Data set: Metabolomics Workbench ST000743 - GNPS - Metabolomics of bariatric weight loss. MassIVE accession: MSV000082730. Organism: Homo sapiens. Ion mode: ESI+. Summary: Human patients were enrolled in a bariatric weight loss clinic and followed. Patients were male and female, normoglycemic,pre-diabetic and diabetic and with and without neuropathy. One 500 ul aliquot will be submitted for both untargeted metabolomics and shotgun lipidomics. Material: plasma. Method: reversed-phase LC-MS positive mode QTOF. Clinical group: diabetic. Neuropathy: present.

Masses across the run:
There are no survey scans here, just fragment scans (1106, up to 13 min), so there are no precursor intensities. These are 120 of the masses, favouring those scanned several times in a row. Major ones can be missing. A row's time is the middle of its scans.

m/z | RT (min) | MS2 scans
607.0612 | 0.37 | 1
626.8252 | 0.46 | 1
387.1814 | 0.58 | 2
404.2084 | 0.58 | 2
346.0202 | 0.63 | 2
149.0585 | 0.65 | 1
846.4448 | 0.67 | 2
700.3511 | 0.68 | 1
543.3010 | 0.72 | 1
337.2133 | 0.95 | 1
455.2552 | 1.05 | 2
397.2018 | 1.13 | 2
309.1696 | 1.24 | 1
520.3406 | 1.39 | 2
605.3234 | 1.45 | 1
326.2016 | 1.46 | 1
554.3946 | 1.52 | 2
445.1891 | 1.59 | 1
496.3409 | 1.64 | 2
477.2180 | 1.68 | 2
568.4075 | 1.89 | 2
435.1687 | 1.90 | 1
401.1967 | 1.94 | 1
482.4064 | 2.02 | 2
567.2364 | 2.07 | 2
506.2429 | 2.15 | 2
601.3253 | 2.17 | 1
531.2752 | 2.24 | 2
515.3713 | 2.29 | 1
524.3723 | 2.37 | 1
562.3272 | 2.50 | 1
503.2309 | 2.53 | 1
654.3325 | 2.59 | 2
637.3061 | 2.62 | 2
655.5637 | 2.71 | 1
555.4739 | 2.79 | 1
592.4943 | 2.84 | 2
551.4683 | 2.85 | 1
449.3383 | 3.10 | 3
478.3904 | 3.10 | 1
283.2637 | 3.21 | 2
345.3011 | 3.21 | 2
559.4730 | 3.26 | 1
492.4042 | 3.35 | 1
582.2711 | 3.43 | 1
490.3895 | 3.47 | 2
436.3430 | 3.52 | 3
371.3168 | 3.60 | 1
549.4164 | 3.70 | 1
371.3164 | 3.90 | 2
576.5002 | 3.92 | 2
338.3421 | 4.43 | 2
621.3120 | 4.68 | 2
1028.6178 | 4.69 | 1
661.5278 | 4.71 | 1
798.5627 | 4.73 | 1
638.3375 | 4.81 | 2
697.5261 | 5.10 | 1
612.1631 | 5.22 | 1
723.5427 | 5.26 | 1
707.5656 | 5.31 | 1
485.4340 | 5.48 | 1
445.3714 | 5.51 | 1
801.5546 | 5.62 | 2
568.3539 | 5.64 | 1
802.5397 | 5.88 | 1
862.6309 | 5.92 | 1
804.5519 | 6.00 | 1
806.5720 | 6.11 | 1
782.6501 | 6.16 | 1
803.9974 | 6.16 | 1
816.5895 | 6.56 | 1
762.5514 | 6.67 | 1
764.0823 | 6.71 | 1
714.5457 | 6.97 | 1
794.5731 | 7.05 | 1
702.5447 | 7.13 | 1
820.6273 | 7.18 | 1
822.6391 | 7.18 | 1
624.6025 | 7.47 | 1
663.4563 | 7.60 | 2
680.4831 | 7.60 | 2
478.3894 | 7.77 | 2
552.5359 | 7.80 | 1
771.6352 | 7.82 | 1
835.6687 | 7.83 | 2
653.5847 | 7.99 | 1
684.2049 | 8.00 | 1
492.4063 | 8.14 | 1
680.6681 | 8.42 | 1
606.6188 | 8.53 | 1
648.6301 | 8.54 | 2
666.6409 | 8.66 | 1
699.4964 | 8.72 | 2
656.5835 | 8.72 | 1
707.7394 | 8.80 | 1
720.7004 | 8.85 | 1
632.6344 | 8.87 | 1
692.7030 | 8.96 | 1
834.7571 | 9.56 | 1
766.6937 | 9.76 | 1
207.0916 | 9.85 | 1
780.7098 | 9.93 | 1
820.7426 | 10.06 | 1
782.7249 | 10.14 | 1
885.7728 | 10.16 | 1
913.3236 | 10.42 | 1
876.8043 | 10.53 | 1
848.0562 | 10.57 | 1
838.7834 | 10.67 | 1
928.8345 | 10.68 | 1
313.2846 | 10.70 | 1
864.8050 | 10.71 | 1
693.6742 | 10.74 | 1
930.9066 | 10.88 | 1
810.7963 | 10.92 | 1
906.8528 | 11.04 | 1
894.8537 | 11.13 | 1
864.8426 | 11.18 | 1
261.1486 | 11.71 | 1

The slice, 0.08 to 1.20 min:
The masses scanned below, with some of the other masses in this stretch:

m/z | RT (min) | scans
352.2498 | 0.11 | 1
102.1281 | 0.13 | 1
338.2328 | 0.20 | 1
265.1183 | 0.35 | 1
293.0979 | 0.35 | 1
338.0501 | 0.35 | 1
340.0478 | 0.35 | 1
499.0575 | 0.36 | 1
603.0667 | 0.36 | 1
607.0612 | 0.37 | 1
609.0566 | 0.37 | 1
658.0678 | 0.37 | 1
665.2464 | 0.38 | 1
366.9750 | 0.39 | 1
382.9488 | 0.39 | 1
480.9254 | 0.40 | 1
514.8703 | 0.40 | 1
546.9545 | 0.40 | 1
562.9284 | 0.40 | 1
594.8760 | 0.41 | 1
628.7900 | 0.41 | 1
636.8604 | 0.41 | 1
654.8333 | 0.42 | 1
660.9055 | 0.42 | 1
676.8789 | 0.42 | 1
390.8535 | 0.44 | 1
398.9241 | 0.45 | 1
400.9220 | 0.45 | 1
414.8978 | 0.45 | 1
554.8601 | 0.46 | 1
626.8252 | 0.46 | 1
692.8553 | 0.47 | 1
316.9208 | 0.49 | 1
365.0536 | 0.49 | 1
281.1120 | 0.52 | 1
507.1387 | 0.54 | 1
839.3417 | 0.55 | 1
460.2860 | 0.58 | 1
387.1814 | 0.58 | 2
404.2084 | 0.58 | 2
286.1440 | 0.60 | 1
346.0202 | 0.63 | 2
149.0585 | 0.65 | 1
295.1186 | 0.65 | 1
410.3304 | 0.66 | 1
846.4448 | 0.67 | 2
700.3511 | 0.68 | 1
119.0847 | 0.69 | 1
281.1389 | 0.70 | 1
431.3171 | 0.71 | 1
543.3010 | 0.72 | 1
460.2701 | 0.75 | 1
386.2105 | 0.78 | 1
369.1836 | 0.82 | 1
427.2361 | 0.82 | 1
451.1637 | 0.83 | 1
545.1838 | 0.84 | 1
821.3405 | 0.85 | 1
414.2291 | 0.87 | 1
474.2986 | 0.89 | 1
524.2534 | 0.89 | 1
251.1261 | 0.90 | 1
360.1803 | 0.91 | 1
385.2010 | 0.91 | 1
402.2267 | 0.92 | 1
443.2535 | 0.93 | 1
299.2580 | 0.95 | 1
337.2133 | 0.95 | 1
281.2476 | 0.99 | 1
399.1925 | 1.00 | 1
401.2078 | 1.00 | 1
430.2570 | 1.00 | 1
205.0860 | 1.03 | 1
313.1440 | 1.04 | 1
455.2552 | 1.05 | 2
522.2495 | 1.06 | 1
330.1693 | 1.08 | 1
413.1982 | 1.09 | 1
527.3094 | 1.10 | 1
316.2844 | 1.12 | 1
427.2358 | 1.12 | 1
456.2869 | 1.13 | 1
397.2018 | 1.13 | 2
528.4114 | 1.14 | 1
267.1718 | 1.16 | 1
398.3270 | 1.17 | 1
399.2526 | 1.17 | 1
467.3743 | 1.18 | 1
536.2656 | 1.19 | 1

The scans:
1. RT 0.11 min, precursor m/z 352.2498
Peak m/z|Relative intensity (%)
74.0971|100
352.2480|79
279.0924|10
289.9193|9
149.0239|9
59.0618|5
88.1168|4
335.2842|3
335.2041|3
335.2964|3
Best ion formula, uncertain: C20H34NO4+. The call may need more than this one scan. Confidence 0.63.
Peaks: 352.2480 = precursor | 149.0239 = C8H5O3+ | 74.0971 = C4H12N+

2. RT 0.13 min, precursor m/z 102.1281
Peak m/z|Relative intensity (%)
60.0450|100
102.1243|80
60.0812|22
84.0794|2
Losses from the precursor: C3H6 to 60.0812. By mass alone: 60.0812 C3H10N+.

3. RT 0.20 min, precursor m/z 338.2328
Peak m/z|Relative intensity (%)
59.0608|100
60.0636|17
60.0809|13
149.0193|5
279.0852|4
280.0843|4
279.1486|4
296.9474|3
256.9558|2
By mass alone: 60.0809 C3H10N+, 59.0608 C2H7N2+. Tentative formulas, best first: C20H28N5+, score 0.14.

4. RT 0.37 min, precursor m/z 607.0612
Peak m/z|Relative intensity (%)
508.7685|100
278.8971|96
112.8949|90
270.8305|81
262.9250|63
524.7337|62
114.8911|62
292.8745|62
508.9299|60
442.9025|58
Likely inorganic or metal-containing ion. Confidence 0.80.

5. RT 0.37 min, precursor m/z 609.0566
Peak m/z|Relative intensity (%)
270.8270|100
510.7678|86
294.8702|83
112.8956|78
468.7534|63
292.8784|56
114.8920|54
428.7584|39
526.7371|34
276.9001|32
Likely inorganic or metal-containing ion. Confidence 0.65.

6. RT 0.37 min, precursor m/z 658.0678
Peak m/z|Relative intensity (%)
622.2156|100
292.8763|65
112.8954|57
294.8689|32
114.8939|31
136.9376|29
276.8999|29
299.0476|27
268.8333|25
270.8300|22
Likely inorganic or metal-containing ion. Confidence 0.65.

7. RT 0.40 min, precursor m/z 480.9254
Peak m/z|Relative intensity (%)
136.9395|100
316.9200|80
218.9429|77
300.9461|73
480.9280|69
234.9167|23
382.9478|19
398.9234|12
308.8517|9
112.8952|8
Likely inorganic or metal-containing ion. Confidence 0.80.

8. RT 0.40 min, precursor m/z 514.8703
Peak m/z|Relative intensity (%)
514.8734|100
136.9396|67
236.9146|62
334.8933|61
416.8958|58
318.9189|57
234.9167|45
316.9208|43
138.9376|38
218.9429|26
Likely inorganic or metal-containing ion. Confidence 0.80.

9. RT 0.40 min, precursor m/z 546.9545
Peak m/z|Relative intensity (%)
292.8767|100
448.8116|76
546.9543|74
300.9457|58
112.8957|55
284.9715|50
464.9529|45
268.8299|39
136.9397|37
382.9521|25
Likely inorganic or metal-containing ion. Confidence 0.80.

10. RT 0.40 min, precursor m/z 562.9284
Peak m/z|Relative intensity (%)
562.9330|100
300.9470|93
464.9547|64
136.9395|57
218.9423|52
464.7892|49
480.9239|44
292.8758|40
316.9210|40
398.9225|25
Likely inorganic or metal-containing ion. Confidence 0.80.

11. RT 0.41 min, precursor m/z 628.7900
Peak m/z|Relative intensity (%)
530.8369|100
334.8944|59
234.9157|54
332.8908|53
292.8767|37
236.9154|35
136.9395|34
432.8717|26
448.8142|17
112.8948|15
Likely inorganic or metal-containing ion. Confidence 0.80.

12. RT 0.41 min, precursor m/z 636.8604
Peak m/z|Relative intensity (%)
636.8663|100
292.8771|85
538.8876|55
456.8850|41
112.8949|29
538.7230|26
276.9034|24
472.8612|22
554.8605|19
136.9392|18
Likely inorganic or metal-containing ion. Confidence 0.80.

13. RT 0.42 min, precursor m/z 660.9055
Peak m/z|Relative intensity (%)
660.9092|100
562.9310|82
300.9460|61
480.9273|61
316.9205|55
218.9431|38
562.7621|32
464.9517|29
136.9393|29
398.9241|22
Likely inorganic or metal-containing ion. Confidence 0.80.

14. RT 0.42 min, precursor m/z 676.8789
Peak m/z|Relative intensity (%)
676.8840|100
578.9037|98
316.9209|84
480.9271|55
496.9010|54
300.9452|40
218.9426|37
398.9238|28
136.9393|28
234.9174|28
Likely inorganic or metal-containing ion. Confidence 0.80.

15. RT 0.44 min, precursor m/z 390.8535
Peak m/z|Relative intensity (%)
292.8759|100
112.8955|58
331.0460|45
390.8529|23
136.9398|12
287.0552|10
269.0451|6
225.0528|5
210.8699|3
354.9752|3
Likely inorganic or metal-containing ion. Confidence 0.80.

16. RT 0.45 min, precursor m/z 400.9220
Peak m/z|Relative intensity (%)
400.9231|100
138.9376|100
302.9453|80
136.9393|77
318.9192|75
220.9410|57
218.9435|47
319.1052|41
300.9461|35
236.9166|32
Likely inorganic or metal-containing ion. Confidence 0.80.

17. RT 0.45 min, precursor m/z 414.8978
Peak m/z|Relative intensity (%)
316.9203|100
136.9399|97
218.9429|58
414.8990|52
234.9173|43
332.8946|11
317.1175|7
Likely inorganic or metal-containing ion. Confidence 0.80.

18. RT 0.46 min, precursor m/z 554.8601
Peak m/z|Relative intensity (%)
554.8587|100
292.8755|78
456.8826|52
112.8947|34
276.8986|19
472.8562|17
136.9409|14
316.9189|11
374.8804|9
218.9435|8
Likely inorganic or metal-containing ion. Confidence 0.80.

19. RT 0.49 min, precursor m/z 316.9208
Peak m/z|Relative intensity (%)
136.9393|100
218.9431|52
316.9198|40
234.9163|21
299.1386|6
Probably not a sample metabolite as such: salt cluster ion, C4H9O8PNaK2+. Confidence 0.97.

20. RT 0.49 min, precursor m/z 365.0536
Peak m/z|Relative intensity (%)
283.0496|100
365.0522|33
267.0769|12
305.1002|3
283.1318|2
Losses from the precursor: H3PO4 to 267.0769. Tentative formulas, best first: C11H20NaO8P2+, score 0.17.

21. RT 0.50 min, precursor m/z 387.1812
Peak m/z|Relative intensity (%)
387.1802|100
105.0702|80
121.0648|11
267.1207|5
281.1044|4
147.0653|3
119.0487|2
Composition C22H27O6+; not identified further. Confidence 0.99.
Peaks: 387.1802 = precursor | 267.1207 = C14H19O5+ | 121.0648 = C8H9O+ | 105.0702 = C8H9+

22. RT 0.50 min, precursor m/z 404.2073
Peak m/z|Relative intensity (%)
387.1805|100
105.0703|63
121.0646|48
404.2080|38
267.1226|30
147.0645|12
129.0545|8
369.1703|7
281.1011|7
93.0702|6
Ion C22H30NO6+, likely [M+NH4]+ of C22H26O6; structure open. Confidence 0.99.
Peaks: 404.2080 = precursor | 387.1805 = C22H27O6+ (loss of NH3) | 369.1703 = C22H25O5+ (loss of H2O + NH3) | 281.1011 = C14H17O6+ | 267.1226 = C14H19O5+ | 147.0645 = C6H11O4+ | 129.0545 = C6H9O3+ | 121.0646 = C8H9O+ | 105.0703 = C8H9+ | 93.0702 = C7H9+
Candidates for C22H26O6 [M+NH4]+, with the chance of each: 0.47 Cc1ccc(C2OC3COC(c4ccc(C)cc4)OC3C(C(O)CO)O2)cc1 | 0.06 Cc1cccc(C2OC3COC(c4cccc(C)c4)OC3C(C(O)CO)O2)c1 | 0.05 Cc1ccccc1C1OC2COC(c3ccccc3C)OC2C(C(O)CO)O1 | 0.04 Cc1ccc(C2OCC(C3OC(c4ccc(C)cc4)OC3C(O)CO)O2)cc1 | 0.38 none of these

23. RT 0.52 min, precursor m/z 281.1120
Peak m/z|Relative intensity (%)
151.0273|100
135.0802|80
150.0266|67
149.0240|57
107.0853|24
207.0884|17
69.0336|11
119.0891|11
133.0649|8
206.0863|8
By mass alone: 107.0853 C8H11+.

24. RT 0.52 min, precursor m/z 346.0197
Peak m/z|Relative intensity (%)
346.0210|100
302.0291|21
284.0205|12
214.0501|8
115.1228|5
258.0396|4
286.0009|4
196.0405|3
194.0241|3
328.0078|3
Likely metal adduct ion. Confidence 0.65.

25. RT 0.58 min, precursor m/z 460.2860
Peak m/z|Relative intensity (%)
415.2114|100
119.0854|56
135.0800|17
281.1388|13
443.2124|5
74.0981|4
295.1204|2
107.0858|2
Tentative formulas, best first: C30H38NO3+, score 0.63. If right, neutral C30H37NO3, [M+H]+. Under C30H38NO3+: peaks explained: 135.0800 C9H11O+, 119.0854 C9H11+.

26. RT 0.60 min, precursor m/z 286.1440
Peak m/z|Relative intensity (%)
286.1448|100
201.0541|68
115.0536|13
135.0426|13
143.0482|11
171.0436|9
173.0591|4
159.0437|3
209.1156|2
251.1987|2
C17H19NO3, seen as [M+H]+. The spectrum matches Piperine, O=C(C=CC=Cc1ccc2c(c1)OCO2)N1CCCCC1 (MSI level 2). Compound class: Alkaloids and derivatives.
Peaks: 286.1448 = precursor | 201.0541 = C12H9O3+ (loss of C5H11N) | 173.0591 = C11H9O2+ | 171.0436 = C11H7O2+ | 159.0437 = C10H7O2+ | 143.0482 = C10H7O+ | 115.0536 = C9H7+

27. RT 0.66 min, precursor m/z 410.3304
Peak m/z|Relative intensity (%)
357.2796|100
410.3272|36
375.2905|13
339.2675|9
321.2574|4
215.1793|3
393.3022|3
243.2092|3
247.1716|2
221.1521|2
ChenoDeoxyCholic acid, CC(CCC(=O)O)C1CCC2C3C(O)CC4CC(O)CCC4(C)C3CCC12C or a close isomer (C24H40O4, [M+NH4]+). Confidence 0.96.
Peaks: 410.3272 = precursor | 375.2905 = C24H39O3+ (loss of H2O + NH3) | 357.2796 = C24H37O2+ (loss of 2 H2O + NH3) | 339.2675 = C24H35O+

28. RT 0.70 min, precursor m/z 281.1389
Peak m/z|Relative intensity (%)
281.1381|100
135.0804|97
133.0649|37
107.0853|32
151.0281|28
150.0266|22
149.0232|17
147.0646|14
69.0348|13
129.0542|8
Composition C15H21O5+; not identified further. Confidence 0.99.
Peaks: 281.1381 = precursor | 149.0232 = C8H5O3+ | 147.0646 = C6H11O4+ | 135.0804 = C9H11O+ | 133.0649 = C9H9O+ | 129.0542 = C6H9O3+ | 107.0853 = C8H11+

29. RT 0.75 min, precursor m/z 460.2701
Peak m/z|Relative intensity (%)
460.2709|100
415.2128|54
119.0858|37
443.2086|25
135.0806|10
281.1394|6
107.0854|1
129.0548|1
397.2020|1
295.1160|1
Best ion formula, uncertain: C26H38NO6+. Confidence 0.59.
Peaks: 460.2709 = precursor | 415.2128 = C24H31O6+ (loss of C2H7N) | 281.1394 = C15H21O5+ | 135.0806 = C9H11O+ | 119.0858 = C9H11+

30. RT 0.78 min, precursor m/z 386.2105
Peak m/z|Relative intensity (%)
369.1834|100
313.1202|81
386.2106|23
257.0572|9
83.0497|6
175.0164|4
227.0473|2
Best ion formula, uncertain: C19H33NO5P+. Confidence 0.57.
Peaks: 386.2106 = precursor | 369.1834 = C19H30O5P+ (loss of NH3) | 313.1202 = C15H22O5P+ (loss of C4H11N) | 257.0572 = C11H14O5P+ | 83.0497 = C5H7O+

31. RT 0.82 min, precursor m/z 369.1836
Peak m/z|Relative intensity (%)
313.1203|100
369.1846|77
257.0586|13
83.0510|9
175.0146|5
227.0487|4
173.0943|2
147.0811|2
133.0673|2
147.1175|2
Losses from the precursor: C4H8 to 313.1203. Tentative formulas, best first: C18H29N2O4S+, score 0.10.

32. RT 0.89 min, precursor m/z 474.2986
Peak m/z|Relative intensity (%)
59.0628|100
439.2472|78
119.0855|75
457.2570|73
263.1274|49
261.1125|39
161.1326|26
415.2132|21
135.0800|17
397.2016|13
By mass alone: 161.1326 C12H17+, 119.0855 C9H11+.

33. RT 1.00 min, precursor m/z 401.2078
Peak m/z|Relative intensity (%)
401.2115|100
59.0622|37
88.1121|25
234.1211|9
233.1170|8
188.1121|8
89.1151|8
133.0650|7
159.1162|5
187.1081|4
By mass alone: 159.1162 C12H15+, 88.1121 C5H14N+.

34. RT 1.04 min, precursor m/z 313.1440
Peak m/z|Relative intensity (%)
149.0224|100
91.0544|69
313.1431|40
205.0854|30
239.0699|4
Composition C19H21O4+; not identified further. Confidence 1.00. Likely class: Benzene and substituted derivatives.
Peaks: 313.1431 = precursor | 239.0699 = C15H11O3+ (loss of C4H10O) | 205.0854 = C12H13O3+ | 149.0224 = C8H5O3+ | 91.0544 = C7H7+

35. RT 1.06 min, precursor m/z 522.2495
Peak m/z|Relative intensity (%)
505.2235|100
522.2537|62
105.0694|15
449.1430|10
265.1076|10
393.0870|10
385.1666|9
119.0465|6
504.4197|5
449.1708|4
By mass alone: 105.0694 C8H9+. Tentative formulas, best first: C25H41NNaO7S+, score 0.13.

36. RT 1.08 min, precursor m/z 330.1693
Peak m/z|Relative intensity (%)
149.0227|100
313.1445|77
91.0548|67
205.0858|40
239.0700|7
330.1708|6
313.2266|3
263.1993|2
Benzyl butyl phthalate, CCCCOC(=O)c1ccccc1C(=O)OCc1ccccc1 or a close isomer (C19H20O4, [M+NH4]+). Confidence 0.99. Likely class: Benzene and substituted derivatives.
Peaks: 330.1708 = precursor | 313.1445 = C19H21O4+ (loss of NH3) | 205.0858 = C12H13O3+ | 149.0227 = C8H5O3+ | 91.0548 = C7H7+

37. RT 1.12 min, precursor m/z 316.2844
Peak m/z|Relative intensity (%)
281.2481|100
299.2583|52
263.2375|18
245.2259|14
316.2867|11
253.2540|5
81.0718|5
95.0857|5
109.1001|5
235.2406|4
Ion C18H38NO3+, likely [M+NH4]+ of C18H34O3; structure open. Confidence 0.98. Likely class: Fatty Acyls.
Peaks: 316.2867 = precursor | 299.2583 = C18H35O3+ (loss of NH3) | 281.2481 = C18H33O2+ (loss of H2O + NH3) | 263.2375 = C18H31O+ (loss of 2 H2O + NH3) | 245.2259 = C18H29+ | 235.2406 = C17H31+ | 109.1001 = C8H13+ | 95.0857 = C7H11+
Candidates for C18H34O3 [M+NH4]+, with the chance of each: 0.19 10-Oxooctadecanoic acid, CCCCCCCCC(=O)CCCCCCCCC(=O)O | 0.13 FA 18:1+1O, CCCCCCCCC1OC1CCCCCCCC(=O)O | 0.10 9-Oxooctadecanoic acid, CCCCCCCCCC(=O)CCCCCCCC(=O)O | 0.03 8-oxo-octadecanoic acid, CCCCCCCCCCC(=O)CCCCCCC(=O)O | 0.03 12-Oxooctadecanoic acid, CCCCCCC(=O)CCCCCCCCCCC(=O)O | 0.52 none of these

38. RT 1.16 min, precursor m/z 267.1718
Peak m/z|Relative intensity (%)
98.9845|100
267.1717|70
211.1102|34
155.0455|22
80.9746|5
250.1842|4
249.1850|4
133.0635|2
[M+H]+ of C12H27O4P: Tributyl phosphate, CCCCOP(=O)(OCCCC)OCCCC. Confidence 0.92. Likely class: Organic phosphoric acids and derivatives.
Peaks: 267.1717 = precursor | 211.1102 = C8H20O4P+ (loss of C4H8) | 155.0455 = C4H12O4P+ | 98.9845 = H4O4P+
Candidates for C12H27O4P [M+H]+, with the chance of each: 0.92 Tributyl phosphate, CCCCOP(=O)(OCCCC)OCCCC | 0.08 none of these

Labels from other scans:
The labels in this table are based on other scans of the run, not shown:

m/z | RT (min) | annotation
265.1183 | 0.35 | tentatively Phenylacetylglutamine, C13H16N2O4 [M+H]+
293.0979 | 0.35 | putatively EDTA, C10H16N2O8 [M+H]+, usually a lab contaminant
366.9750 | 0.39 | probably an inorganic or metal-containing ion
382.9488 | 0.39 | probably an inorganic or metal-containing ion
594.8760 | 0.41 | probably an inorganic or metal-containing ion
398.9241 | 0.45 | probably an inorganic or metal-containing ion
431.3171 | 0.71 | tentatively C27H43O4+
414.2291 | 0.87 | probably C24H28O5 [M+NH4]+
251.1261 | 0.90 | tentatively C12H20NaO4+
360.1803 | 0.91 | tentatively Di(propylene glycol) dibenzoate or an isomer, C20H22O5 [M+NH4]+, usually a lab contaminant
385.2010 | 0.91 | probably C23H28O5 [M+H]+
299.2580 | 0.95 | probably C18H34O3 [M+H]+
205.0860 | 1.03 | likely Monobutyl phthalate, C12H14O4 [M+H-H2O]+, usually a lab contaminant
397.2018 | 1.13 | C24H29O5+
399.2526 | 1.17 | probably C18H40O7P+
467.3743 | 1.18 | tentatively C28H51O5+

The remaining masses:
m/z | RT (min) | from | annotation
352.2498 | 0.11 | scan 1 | tentatively C20H34NO4+
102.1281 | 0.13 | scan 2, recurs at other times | unknown (perhaps background, or a peak's tail)
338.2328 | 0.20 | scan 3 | unknown
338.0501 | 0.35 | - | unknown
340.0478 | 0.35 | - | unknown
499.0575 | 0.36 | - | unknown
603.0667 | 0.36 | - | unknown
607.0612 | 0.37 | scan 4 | probably an inorganic or metal-containing ion
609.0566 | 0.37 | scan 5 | probably an inorganic or metal-containing ion
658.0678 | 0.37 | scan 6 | probably an inorganic or metal-containing ion
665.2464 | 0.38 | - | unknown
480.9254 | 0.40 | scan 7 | probably an inorganic or metal-containing ion
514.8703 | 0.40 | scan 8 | probably an inorganic or metal-containing ion
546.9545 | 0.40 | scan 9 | probably an inorganic or metal-containing ion
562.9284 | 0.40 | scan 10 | probably an inorganic or metal-containing ion
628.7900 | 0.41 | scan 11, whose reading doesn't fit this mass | unknown
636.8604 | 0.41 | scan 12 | probably an inorganic or metal-containing ion
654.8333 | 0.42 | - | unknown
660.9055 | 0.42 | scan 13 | probably an inorganic or metal-containing ion
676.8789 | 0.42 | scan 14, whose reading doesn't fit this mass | unknown
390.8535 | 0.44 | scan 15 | probably an inorganic or metal-containing ion
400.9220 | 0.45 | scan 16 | probably an inorganic or metal-containing ion
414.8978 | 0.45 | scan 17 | probably an inorganic or metal-containing ion
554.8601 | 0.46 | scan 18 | probably an inorganic or metal-containing ion
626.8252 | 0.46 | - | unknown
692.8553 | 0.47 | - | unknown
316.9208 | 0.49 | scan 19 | probably a salt cluster ion
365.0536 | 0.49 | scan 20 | unknown
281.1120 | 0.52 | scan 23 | unknown
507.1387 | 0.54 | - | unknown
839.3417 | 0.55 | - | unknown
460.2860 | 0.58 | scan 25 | unknown
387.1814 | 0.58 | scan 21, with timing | probably [M+H]+ of the molecule that gives 404.2084 (C22H26O6)
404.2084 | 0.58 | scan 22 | probably C22H26O6 [M+NH4]+
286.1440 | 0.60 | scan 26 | putatively Piperine, C17H19NO3 [M+H]+
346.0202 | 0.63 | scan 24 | probably a metal adduct ion
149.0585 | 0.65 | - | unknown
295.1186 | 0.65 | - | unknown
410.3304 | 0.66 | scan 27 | ChenoDeoxyCholic acid or an isomer, C24H40O4 [M+NH4]+
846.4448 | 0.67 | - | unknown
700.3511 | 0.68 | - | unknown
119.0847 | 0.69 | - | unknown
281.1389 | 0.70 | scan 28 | C15H21O5+
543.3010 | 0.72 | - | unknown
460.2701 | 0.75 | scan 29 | tentatively C26H38NO6+
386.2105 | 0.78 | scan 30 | tentatively C19H33NO5P+
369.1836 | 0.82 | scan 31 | unknown
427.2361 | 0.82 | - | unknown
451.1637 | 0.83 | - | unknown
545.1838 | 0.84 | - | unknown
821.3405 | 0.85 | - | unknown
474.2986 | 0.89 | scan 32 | unknown
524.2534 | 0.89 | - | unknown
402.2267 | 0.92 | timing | probably [M+NH4]+ of the molecule that gives 385.2010 (C23H28O5)
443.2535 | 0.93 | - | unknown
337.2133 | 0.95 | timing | probably [M+K]+ of the molecule that gives 299.2580 (C18H34O3)
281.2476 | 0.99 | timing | probably [M+H-H2O]+ of the molecule that gives 299.2580 (C18H34O3)
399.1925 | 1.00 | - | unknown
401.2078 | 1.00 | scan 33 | unknown
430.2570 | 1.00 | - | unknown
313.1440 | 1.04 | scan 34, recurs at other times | C19H21O4+ (perhaps background, or a peak's tail)
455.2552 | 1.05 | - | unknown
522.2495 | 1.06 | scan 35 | unknown
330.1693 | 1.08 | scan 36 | Benzyl butyl phthalate or an isomer, C19H20O4 [M+NH4]+, usually a lab contaminant
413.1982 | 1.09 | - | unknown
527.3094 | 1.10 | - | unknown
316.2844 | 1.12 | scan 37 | probably C18H34O3 [M+NH4]+
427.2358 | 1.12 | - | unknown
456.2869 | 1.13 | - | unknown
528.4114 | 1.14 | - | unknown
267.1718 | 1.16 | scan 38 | Tributyl phosphate, C12H27O4P [M+H]+, usually a lab contaminant
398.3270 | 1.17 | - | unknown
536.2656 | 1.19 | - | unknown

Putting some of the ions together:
- At 0.58 min, 2 masses probably come from one molecule, C22H26O6: 404.2084 [M+NH4]+ and 387.1814 [M+H]+.
- At 0.91 min, 2 masses probably come from one molecule, C23H28O5: 385.2010 [M+H]+ and 402.2267 [M+NH4]+.
- At 0.95 min, 3 masses probably come from one molecule, C18H34O3: 299.2580 [M+H]+, 337.2133 [M+K]+ and 281.2476 [M+H-H2O]+.